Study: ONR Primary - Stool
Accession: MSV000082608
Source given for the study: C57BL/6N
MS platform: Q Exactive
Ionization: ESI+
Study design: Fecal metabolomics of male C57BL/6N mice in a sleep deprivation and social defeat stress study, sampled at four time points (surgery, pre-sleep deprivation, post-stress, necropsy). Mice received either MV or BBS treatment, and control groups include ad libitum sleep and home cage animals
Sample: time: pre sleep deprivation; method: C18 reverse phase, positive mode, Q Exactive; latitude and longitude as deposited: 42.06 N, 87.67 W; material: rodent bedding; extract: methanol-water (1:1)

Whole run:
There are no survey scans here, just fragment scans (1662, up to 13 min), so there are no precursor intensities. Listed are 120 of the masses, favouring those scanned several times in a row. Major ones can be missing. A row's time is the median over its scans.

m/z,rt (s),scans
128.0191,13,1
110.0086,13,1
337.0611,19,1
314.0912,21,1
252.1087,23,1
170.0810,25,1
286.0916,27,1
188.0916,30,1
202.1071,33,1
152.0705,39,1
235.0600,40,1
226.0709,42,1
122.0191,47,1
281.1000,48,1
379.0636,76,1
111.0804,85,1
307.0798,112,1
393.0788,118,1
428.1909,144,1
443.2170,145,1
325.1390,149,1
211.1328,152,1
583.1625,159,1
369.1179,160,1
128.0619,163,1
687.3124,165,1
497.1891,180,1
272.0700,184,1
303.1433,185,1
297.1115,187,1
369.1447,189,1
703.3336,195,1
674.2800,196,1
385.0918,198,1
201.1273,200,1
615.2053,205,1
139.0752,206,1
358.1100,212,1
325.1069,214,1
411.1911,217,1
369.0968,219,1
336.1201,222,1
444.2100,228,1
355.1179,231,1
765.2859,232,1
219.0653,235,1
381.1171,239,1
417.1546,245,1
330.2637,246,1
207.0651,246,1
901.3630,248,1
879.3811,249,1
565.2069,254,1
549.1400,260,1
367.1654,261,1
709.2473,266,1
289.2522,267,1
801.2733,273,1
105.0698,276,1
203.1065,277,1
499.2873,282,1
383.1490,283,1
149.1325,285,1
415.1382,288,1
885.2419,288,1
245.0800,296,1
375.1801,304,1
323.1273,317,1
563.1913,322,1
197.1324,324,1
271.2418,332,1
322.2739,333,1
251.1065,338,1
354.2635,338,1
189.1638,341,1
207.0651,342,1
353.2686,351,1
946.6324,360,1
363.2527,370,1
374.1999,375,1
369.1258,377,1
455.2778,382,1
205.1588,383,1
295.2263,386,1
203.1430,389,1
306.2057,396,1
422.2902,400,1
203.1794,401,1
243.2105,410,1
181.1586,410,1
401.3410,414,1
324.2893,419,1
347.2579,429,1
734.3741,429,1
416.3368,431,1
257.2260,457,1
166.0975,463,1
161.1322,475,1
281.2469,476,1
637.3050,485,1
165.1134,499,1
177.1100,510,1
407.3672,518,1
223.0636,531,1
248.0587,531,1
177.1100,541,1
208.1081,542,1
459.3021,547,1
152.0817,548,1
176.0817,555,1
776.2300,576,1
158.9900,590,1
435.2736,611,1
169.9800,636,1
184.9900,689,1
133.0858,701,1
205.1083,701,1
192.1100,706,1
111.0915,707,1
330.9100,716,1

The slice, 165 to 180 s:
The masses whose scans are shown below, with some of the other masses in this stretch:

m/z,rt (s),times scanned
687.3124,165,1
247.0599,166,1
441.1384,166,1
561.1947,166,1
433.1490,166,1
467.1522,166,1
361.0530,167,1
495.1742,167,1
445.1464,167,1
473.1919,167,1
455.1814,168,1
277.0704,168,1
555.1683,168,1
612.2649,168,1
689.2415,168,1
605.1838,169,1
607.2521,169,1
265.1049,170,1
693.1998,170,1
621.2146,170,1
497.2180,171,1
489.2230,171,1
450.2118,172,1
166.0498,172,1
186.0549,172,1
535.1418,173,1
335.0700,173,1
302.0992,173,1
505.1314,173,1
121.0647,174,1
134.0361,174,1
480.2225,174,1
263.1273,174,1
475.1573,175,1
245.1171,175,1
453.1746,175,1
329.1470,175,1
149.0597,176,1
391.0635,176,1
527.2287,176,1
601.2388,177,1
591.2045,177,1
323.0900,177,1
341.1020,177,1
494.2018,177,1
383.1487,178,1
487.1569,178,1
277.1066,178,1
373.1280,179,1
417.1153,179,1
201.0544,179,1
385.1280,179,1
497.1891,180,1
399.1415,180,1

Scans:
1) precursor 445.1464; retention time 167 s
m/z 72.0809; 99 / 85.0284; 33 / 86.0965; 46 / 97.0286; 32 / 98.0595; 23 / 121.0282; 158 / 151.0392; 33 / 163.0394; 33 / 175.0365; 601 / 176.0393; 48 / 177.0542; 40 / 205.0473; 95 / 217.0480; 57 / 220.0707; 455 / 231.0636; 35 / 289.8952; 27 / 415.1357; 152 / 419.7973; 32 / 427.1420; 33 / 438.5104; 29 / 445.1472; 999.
Likely formula C21H26O9 ([M+Na]+, ion C21H26NaO9+). A better scan would help confirm this.
Fragment ions:
445.1472: C21H26NaO9+ precursor
415.1357: C20H24NaO8+ (CH2O lost)
231.0636: C11H12NaO4+
220.0707: C10H13NaO4+•
217.0480: C10H10NaO4+
205.0473: C9H10NaO4+
177.0542: C10H9O3+
175.0365: C8H8NaO3+
163.0394: C9H7O3+
151.0392: C8H7O3+
121.0282: C7H5O2+
97.0286: C5H5O2+
85.0284: C4H5O2+

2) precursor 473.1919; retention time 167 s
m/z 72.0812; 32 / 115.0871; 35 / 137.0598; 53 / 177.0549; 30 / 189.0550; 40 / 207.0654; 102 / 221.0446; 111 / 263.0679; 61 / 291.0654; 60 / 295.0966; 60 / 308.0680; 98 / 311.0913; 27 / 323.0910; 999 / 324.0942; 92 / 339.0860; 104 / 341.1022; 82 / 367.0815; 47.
Ion formula probably C24H29N2O8+. A better scan would help confirm this.
Fragment ions:
341.1022: C19H17O6+
339.0860: C19H15O6+
323.0910: C19H15O5+
295.0966: C18H15O4+
221.0446: C11H9O5+
207.0654: C11H11O4+
189.0550: C11H9O3+
137.0598: C8H9O2+

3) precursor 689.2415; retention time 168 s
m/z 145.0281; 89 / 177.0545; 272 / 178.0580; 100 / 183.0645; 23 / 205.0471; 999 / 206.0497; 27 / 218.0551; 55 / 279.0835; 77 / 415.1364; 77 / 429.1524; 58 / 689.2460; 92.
Likely formula C32H42O15 ([M+Na]+, ion C32H42NaO15+).
Fragment ions:
689.2460: C32H42NaO15+ precursor
429.1524: C21H26NaO8+
415.1364: C20H24NaO8+
279.0835: C12H16NaO6+
205.0471: C9H10NaO4+
177.0545: C10H9O3+
145.0281: C9H5O2+
Chance of each structure for C32H42O15 [M+Na]+:
COc1cc(C(O)C(CO)Oc2c(OC)cc(C(O)C(CO)Oc3c(OC)cc(C(O)C(O)CO)cc3OC)cc2OC)ccc1O (in silico), p=13%
not listed, p=87%

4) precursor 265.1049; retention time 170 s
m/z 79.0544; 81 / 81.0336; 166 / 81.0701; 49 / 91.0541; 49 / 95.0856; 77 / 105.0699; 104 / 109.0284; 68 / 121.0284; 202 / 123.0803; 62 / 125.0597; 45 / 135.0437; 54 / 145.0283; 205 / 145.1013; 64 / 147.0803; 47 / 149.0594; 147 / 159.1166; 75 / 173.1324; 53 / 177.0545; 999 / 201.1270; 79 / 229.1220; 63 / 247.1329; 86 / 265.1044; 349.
Small ions: 159.1166 C12H15+, 123.0803 C8H11O+, 109.0284 C6H5O2+, 105.0699 C8H9+, 95.0856 C7H11+, 81.0336 C5H5O+, 79.0544 C6H7+.

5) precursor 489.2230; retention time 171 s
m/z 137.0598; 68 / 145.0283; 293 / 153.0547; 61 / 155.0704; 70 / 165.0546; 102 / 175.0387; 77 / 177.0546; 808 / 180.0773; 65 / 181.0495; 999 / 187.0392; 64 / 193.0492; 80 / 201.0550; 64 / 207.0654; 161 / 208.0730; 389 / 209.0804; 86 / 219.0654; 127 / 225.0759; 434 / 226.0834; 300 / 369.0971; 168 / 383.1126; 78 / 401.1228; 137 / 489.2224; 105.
Likely formula C25H32N2O8 ([M+H]+, ion C25H33N2O8+).
Fragment ions:
489.2224: C25H33N2O8+ precursor
401.1228: C21H21O8+ (C4H12N2 lost)
226.0834: C11H14O5+•
225.0759: C11H13O5+
219.0654: C12H11O4+
209.0804: C11H13O4+
208.0730: C11H12O4+•
207.0654: C11H11O4+
201.0550: C12H9O3+
193.0492: C10H9O4+
187.0392: C11H7O3+
181.0495: C9H9O4+
177.0546: C10H9O3+
175.0387: C10H7O3+
165.0546: C9H9O3+
155.0704: C8H11O3+
153.0547: C8H9O3+
145.0283: C9H5O2+
137.0598: C8H9O2+
Chance of each structure for C25H32N2O8 [M+H]+:
COc1cc(C=CC(=O)NCCCCN)ccc1OC(CO)C(=O)c1cc(OC)c(O)c(OC)c1 (in silico), p=18%
not listed, p=82%

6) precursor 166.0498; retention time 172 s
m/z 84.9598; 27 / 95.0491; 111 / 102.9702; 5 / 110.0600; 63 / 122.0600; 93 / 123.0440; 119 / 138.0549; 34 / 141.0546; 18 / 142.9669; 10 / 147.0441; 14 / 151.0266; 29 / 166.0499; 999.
[M+H]+ of C8H7NO3. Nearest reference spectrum Coixol, o1c(=O)[nH]c2ccc(OC)cc12; the fit is partial, so an isomer is as likely. Compound class: Organoheterocyclic compounds > Benzoxazoles.
Fragment ions:
166.0499: C8H8NO3+ precursor
151.0266: C7H5NO3+•
138.0549: C7H8NO2+ (CO lost)
123.0440: C7H7O2+ (HNCO lost)
122.0600: C7H8NO+ (CO2 lost)
110.0600: C6H8NO+ (C2O2 lost)
95.0491: C6H7O+ (C2HNO2 lost)

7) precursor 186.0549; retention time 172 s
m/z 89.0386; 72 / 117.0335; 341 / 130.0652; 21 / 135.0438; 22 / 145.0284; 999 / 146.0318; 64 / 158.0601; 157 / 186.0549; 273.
Ion formula C11H8NO2+; adduct and structure open.
Fragment ions:
186.0549: C11H8NO2+ precursor
158.0601: C10H8NO+ (CO lost)
145.0284: C9H5O2+ (C2H3N lost)
117.0335: C8H5O+ (C3H3NO lost)
89.0386: C7H5+ (C4H3NO2 lost)

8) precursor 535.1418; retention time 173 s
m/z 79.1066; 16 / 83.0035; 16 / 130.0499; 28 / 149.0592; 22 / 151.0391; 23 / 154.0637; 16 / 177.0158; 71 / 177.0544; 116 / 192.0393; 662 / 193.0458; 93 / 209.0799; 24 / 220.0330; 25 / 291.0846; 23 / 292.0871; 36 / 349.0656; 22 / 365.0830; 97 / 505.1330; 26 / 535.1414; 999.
Tentatively COc1cc(C(=O)OCC2OC(Oc3c(OC)cc(O)cc3OC)C(O)C(O)C2O)cc(OC)c1O or a related isomer (C23H28O13, [M+Na]+). Likely class: Tannins.
Fragment ions:
535.1414: C23H28NaO13+ precursor
365.0830: C15H18NaO9+
192.0393: C8H9NaO4+•
177.0544: C10H9O3+
177.0158: C7H6NaO4+
Chance of each structure for C23H28O13 [M+Na]+:
COc1cc(C(=O)OCC2OC(Oc3c(OC)cc(O)cc3OC)C(O)C(O)C2O)cc(OC)c1O, p=19%
COc1cc(C(=O)OCC2OC(Oc3cc(O)c(OC)c(OC)c3)C(O)C(O)C2O)cc(OC)c1O, p=9%
COc1cc(OC2OC(COC(=O)c3cc(OC)c(O)c(OC)c3)C(O)C(O)C2O)cc(OC)c1O (in silico), p=6%
not listed, p=66%

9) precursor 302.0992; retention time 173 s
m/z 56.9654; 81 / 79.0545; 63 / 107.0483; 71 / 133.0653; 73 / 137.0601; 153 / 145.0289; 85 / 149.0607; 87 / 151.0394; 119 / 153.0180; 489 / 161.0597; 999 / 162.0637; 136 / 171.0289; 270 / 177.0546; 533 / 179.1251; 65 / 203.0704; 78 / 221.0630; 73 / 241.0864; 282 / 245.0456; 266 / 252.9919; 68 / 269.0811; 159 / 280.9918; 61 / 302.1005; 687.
Likely formula C14H17NO5 ([M+Na]+, ion C14H17NNaO5+). Another ion of the same compound would help confirm this.
Fragment ions:
302.1005: C14H17NNaO5+ precursor
203.0704: C12H11O3+ (C2H6NNaO2 lost)
177.0546: C10H9O3+
171.0289: C7H7O5+
161.0597: C10H9O2+
153.0180: C7H5O4+
151.0394: C8H7O3+
145.0289: C9H5O2+
137.0601: C8H9O2+
133.0653: C9H9O+
107.0483: C7H7O+
79.0545: C6H7+

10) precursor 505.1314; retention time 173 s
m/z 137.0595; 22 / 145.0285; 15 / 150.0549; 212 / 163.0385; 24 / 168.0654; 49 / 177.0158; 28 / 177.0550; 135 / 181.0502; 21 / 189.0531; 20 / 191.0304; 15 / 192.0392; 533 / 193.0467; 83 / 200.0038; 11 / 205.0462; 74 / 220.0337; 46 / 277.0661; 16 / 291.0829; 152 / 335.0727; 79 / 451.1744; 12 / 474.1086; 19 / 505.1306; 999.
Tentatively COc1cc(C(=O)OCC2OC(Oc3cc(OC)c(O)c(OC)c3)C(O)C(O)C2O)ccc1O or a related isomer (C22H26O12, [M+Na]+).
Fragment ions:
505.1306: C22H26NaO12+ precursor
335.0727: C14H16NaO8+
291.0829: C13H16NaO6+
205.0462: C9H10NaO4+
193.0467: C8H10NaO4+
192.0392: C8H9NaO4+•
177.0550: C10H9O3+
177.0158: C7H6NaO4+
163.0385: C9H7O3+
137.0595: C8H9O2+

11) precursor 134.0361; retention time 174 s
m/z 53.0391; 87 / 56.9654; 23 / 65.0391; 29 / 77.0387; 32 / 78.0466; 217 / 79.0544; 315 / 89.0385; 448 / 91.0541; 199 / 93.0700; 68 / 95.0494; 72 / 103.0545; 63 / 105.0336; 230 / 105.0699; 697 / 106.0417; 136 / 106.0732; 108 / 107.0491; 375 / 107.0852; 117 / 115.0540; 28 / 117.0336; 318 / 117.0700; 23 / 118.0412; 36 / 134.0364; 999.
Losses from the precursor: CO to 106.0417. Small ions: 89.0385 C7H5+, 53.0391 C4H5+.

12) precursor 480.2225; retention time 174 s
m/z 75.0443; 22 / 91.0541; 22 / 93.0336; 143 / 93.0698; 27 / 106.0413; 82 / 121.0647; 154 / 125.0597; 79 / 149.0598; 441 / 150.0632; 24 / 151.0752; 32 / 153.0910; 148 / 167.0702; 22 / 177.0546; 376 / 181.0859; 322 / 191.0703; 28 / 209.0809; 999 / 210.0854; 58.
Likely formula C24H30O9 ([M+NH4]+, ion C24H34NO9+).
Fragment ions:
209.0809: C11H13O4+
181.0859: C10H13O3+
177.0546: C10H9O3+
153.0910: C9H13O2+
149.0598: C9H9O2+
125.0597: C7H9O2+
121.0647: C8H9O+
93.0336: C6H5O+

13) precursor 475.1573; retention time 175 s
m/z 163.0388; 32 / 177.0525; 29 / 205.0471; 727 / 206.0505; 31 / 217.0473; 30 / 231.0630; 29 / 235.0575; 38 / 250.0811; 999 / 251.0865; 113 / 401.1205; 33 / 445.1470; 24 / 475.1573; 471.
Likely formula C22H28O10 ([M+Na]+, ion C22H28NaO10+).
Fragment ions:
475.1573: C22H28NaO10+ precursor
250.0811: C11H15NaO5+•
205.0471: C9H10NaO4+

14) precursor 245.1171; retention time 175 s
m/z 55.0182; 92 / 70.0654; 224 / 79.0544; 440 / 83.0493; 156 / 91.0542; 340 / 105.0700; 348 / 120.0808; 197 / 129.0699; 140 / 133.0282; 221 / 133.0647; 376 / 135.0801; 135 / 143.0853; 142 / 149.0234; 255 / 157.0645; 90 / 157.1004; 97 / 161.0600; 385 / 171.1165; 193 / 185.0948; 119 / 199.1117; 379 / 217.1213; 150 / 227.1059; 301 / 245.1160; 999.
Losses from the precursor: H2O to 227.1059, CO to 217.1213, CH2O2 to 199.1117, C2H2O3 to 171.1165. Small ions: 171.1165 C13H15+, 143.0853 C11H11+, 135.0801 C9H11O+, 129.0699 C10H9+, 120.0808 C8H10N+, 105.0700 C8H9+, 91.0542 C7H7+, 83.0493 C5H7O+, 79.0544 C6H7+, 70.0654 C4H8N+, 55.0182 C3H3O+.

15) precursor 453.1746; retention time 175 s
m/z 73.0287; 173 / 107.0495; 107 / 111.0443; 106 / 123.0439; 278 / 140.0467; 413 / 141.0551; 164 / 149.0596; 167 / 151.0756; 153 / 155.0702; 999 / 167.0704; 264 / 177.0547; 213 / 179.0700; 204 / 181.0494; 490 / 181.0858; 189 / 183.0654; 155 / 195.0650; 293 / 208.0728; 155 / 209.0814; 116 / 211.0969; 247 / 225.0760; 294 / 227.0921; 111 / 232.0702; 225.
Appears at about the same time as scan 13, and together they fit one molecule, C22H28O10, as [M+Na]+ there and [M+H]+ here. So this ion is probably C22H29O10+.
Fragment ions:
227.0921: C11H15O5+
225.0760: C11H13O5+
211.0969: C11H15O4+
209.0814: C11H13O4+
208.0728: C11H12O4+•
195.0650: C10H11O4+
183.0654: C9H11O4+
181.0858: C10H13O3+
181.0494: C9H9O4+
179.0700: C10H11O3+
177.0547: C10H9O3+
167.0704: C9H11O3+
155.0702: C8H11O3+
151.0756: C9H11O2+
149.0596: C9H9O2+
141.0551: C7H9O3+
140.0467: C7H8O3+•
123.0439: C7H7O2+
111.0443: C6H7O2+
107.0495: C7H7O+
73.0287: C3H5O2+

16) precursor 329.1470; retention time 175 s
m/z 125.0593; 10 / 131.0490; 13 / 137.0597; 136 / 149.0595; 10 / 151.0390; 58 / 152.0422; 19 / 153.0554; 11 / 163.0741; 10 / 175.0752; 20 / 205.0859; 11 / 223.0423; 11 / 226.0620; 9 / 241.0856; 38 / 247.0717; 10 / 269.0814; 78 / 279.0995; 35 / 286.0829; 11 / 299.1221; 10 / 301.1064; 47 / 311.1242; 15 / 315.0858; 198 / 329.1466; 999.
Ion formula C16H22N2NaO4+; adduct and structure open. Another ion of the same compound would help confirm this.

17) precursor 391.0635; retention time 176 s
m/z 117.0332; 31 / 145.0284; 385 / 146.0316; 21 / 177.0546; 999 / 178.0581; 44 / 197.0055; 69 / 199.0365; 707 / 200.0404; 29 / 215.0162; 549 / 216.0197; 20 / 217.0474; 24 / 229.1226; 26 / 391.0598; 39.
Likely formula C16H16O10 ([M+Na]+, ion C16H16NaO10+).
Fragment ions:
391.0598: C16H16NaO10+ precursor
215.0162: C6H8NaO7+
199.0365: C10H8NaO3+
197.0055: C6H6NaO6+
177.0546: C10H9O3+
145.0284: C9H5O2+
Chance of each structure for C16H16O10 [M+Na]+:
COc1cc(C=CC(=O)OC(=O)CC(O)(CC(=O)O)C(=O)O)ccc1O, p=21%
COc1cc(C=CC(=O)OC(C(=O)O)C(CC(=O)O)C(=O)O)ccc1O (in silico), p=9%
not listed, p=70%

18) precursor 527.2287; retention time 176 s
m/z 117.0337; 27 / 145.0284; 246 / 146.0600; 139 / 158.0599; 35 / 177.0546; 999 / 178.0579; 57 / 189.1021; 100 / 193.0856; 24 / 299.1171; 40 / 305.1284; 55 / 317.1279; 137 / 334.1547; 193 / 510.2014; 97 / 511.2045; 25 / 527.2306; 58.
Likely formula C30H30N4O5 ([M+H]+, ion C30H31N4O5+).
Fragment ions:
527.2306: C30H31N4O5+ precursor
510.2014: C30H28N3O5+ (NH3 lost)
334.1547: C20H20N3O2+
317.1279: C20H17N2O2+
305.1284: C19H17N2O2+
189.1021: C11H13N2O+
177.0546: C10H9O3+
146.0600: C9H8NO+
145.0284: C9H5O2+

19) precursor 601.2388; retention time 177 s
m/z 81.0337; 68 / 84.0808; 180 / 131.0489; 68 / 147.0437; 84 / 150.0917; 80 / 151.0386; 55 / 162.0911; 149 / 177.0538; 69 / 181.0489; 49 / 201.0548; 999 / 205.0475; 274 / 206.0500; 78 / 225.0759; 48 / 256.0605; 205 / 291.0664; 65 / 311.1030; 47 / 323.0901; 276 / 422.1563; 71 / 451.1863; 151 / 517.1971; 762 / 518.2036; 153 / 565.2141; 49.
Small ions: 150.0917 C9H12NO+, 84.0808 C5H10N+, 81.0337 C5H5O+.

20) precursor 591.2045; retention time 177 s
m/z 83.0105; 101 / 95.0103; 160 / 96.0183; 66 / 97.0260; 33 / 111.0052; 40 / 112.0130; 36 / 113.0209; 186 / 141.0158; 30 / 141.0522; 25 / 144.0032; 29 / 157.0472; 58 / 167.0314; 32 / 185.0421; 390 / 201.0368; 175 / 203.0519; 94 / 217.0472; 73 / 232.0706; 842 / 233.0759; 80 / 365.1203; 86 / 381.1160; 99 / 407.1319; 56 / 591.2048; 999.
Likely formula C27H36O13 ([M+Na]+, ion C27H36NaO13+).
Fragment ions:
591.2048: C27H36NaO13+ precursor
407.1319: C18H24NaO9+
381.1160: C16H22NaO9+
365.1203: C16H22NaO8+
232.0706: C11H13NaO4+•
217.0472: C10H10NaO4+
203.0519: C6H12NaO6+
201.0368: C6H10NaO6+
185.0421: C6H10NaO5+
157.0472: C5H10NaO4+
113.0209: C3H6NaO3+
111.0052: C3H4NaO3+
95.0103: C3H4NaO2+
83.0105: C2H4NaO2+
Chance of each structure for C27H36O13 [M+Na]+:
Citrusin B, COc1cc(C(O)C(CO)Oc2c(OC)cc(C=CCO)cc2OC)ccc1OC1OC(CO)C(O)C(O)C1O, p=6%
COc1cc(C(O)C(COC2OC(CO)C(O)C(O)C2O)Oc2c(OC)cc(C=CCO)cc2OC)ccc1O, p=5%
Guaiacylglycerol beta-sinapyl ether 7-O-glucoside, COc1cc(C(OC2OC(CO)C(O)C(O)C2O)C(CO)Oc2c(OC)cc(C=CCO)cc2OC)ccc1O, p=5%
not listed, p=84%

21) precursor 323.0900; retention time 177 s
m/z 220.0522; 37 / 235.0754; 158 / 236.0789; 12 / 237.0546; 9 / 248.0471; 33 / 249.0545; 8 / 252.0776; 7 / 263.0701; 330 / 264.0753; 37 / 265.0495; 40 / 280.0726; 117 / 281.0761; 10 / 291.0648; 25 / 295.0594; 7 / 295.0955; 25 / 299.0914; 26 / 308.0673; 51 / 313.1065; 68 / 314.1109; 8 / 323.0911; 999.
Ion formula probably C19H15O5+.
Fragment ions:
323.0911: C19H15O5+ precursor
308.0673: C18H12O5+•
295.0955: C18H15O4+ (CO lost)
291.0648: C18H11O4+ (CH4O lost)
280.0726: C17H12O4+•
265.0495: C16H9O4+ (C3H6O lost)
263.0701: C17H11O3+ (C2H4O2 lost)
235.0754: C16H11O2+ (C3H4O3 lost)
220.0522: C15H8O2+•

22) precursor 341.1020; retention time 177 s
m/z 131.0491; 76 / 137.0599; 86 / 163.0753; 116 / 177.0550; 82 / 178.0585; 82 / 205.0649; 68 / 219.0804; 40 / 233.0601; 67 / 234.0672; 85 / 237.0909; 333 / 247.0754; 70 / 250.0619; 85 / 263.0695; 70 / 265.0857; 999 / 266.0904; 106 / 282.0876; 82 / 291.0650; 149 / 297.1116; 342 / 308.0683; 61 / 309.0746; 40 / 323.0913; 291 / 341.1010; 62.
Ion formula C19H17O6+; adduct and structure open.
Fragment ions:
341.1010: C19H17O6+ precursor
323.0913: C19H15O5+ (H2O lost)
297.1116: C18H17O4+ (CO2 lost)
291.0650: C18H11O4+
265.0857: C17H13O3+ (C2H4O3 lost)
263.0695: C17H11O3+ (C2H6O3 lost)
247.0754: C17H11O2+ (C2H6O4 lost)
237.0909: C16H13O2+
233.0601: C16H9O2+
205.0649: C15H9O+
177.0550: C10H9O3+
163.0753: C10H11O2+
137.0599: C8H9O2+
131.0491: C9H7O+

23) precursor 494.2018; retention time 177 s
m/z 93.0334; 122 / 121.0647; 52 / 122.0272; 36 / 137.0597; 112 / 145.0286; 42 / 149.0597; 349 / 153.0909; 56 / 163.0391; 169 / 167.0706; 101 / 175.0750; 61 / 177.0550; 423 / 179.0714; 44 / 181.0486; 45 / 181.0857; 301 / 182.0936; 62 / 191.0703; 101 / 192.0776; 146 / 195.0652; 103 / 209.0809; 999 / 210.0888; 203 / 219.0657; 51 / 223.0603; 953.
Likely formula C24H28O10 ([M+NH4]+, ion C24H32NO10+).
Fragment ions:
223.0603: C11H11O5+
219.0657: C12H11O4+
210.0888: C11H14O4+•
209.0809: C11H13O4+
195.0652: C10H11O4+
192.0776: C11H12O3+•
191.0703: C11H11O3+
181.0857: C10H13O3+
181.0486: C9H9O4+
177.0550: C10H9O3+
175.0750: C11H11O2+
167.0706: C9H11O3+
163.0391: C9H7O3+
153.0909: C9H13O2+
149.0597: C9H9O2+
145.0286: C9H5O2+
137.0597: C8H9O2+
121.0647: C8H9O+
93.0334: C6H5O+
Chance of each structure for C24H28O10 [M+NH4]+:
COc1cc(C(=O)C(COC(C)=O)Oc2c(OC)cc(C)cc2OC)cc(OC)c1OC(C)=O, p=8%
COc1cc(C(OC(C)=O)C(C)Oc2c(OC)cc(C=CC(=O)O)cc2OC)cc(OC)c1O (in silico), p=4%
not listed, p=88%

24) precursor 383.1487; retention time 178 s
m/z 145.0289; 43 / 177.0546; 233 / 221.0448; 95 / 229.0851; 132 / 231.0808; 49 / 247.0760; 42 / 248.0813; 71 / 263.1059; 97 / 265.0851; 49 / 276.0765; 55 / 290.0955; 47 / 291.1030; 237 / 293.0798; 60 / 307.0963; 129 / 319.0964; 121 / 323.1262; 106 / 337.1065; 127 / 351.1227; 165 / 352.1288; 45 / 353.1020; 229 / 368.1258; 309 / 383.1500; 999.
Ion formula C22H23O6+; adduct and structure open.
Fragment ions:
383.1500: C22H23O6+ precursor
368.1258: C21H20O6+•
353.1020: C20H17O6+ (C2H6 lost)
351.1227: C21H19O5+ (CH4O lost)
337.1065: C20H17O5+ (C2H6O lost)
319.0964: C20H15O4+
307.0963: C19H15O4+ (C3H8O2 lost)
293.0798: C18H13O4+ (C4H10O2 lost)
265.0851: C17H13O3+
263.1059: C18H15O2+
247.0760: C17H11O2+
231.0808: C17H11O+
229.0851: C14H13O3+
221.0448: C11H9O5+
177.0546: C10H9O3+
145.0289: C9H5O2+

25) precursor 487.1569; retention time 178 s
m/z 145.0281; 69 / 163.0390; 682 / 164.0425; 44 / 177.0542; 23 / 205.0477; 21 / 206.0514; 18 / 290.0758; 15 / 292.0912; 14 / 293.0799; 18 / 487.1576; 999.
Unassigned.

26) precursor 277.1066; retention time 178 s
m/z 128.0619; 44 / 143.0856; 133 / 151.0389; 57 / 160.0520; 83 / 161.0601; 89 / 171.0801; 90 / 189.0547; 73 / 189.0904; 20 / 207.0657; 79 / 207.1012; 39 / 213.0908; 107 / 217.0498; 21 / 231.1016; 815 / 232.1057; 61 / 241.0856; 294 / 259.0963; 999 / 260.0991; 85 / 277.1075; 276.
Likely formula C15H16O5 ([M+H]+, ion C15H17O5+).
Fragment ions:
277.1075: C15H17O5+ precursor
259.0963: C15H15O4+ (H2O lost)
241.0856: C15H13O3+ (2 H2O lost)
231.1016: C14H15O3+ (CH2O2 lost)
213.0908: C14H13O2+ (CH2O2 + H2O lost)
207.0657: C11H11O4+ (C4H6O lost)
189.0547: C11H9O3+ (C4H8O2 lost)
171.0801: C12H11O+
161.0601: C10H9O2+
151.0389: C8H7O3+
143.0856: C11H11+

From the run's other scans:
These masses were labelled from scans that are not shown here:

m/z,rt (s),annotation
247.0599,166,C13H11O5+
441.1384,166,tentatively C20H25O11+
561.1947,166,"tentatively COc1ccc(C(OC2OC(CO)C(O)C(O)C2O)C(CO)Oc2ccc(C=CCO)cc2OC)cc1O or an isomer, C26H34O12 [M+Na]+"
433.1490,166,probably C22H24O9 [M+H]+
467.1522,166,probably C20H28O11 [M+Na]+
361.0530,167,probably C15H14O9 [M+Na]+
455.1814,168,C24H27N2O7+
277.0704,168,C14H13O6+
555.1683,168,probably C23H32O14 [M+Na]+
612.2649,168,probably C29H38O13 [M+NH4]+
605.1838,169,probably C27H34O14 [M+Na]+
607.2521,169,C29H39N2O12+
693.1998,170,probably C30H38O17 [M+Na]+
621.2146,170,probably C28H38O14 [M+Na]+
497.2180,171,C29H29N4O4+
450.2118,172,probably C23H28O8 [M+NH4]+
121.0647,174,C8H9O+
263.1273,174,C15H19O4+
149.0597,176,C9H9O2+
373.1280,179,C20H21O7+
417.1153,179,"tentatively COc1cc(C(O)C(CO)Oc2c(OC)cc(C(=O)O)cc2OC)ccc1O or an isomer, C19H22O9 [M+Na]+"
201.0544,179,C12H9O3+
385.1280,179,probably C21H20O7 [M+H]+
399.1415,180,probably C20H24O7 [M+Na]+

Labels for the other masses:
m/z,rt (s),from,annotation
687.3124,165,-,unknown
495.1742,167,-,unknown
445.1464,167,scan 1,probably C21H26O9 [M+Na]+
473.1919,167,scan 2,tentatively C24H29N2O8+
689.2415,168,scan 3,probably C32H42O15 [M+Na]+
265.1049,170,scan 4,unknown
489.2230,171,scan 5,probably C25H32N2O8 [M+H]+
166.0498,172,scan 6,"tentatively Coixol or an isomer, C8H7NO3 [M+H]+"
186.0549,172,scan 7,C11H8NO2+
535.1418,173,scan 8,"tentatively COc1cc(C(=O)OCC2OC(Oc3c(OC)cc(O)cc3OC)C(O)C(O)C2O)cc(OC)c1O or an isomer, C23H28O13 [M+Na]+"
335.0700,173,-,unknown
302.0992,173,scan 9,probably C14H17NO5 [M+Na]+
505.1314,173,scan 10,"tentatively COc1cc(C(=O)OCC2OC(Oc3cc(OC)c(O)c(OC)c3)C(O)C(O)C2O)ccc1O or an isomer, C22H26O12 [M+Na]+"
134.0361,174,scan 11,unknown
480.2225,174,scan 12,probably C24H30O9 [M+NH4]+
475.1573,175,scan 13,probably C22H28O10 [M+Na]+
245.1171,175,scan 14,unknown
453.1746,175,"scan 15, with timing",probably [M+H]+ of the molecule that gives 475.1573 (C22H28O10)
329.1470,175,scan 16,probably C16H22N2NaO4+
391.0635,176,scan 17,probably C16H16O10 [M+Na]+
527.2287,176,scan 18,probably C30H30N4O5 [M+H]+
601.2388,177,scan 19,unknown
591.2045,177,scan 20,probably C27H36O13 [M+Na]+
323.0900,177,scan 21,tentatively C19H15O5+
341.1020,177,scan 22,C19H17O6+
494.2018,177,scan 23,probably C24H28O10 [M+NH4]+
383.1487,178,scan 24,C22H23O6+
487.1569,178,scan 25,unknown
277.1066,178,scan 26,probably C15H16O5 [M+H]+
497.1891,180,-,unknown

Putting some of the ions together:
- At 175 s, 2 masses probably come from one molecule, C22H28O10: 475.1573 [M+Na]+ and 453.1746 [M+H]+.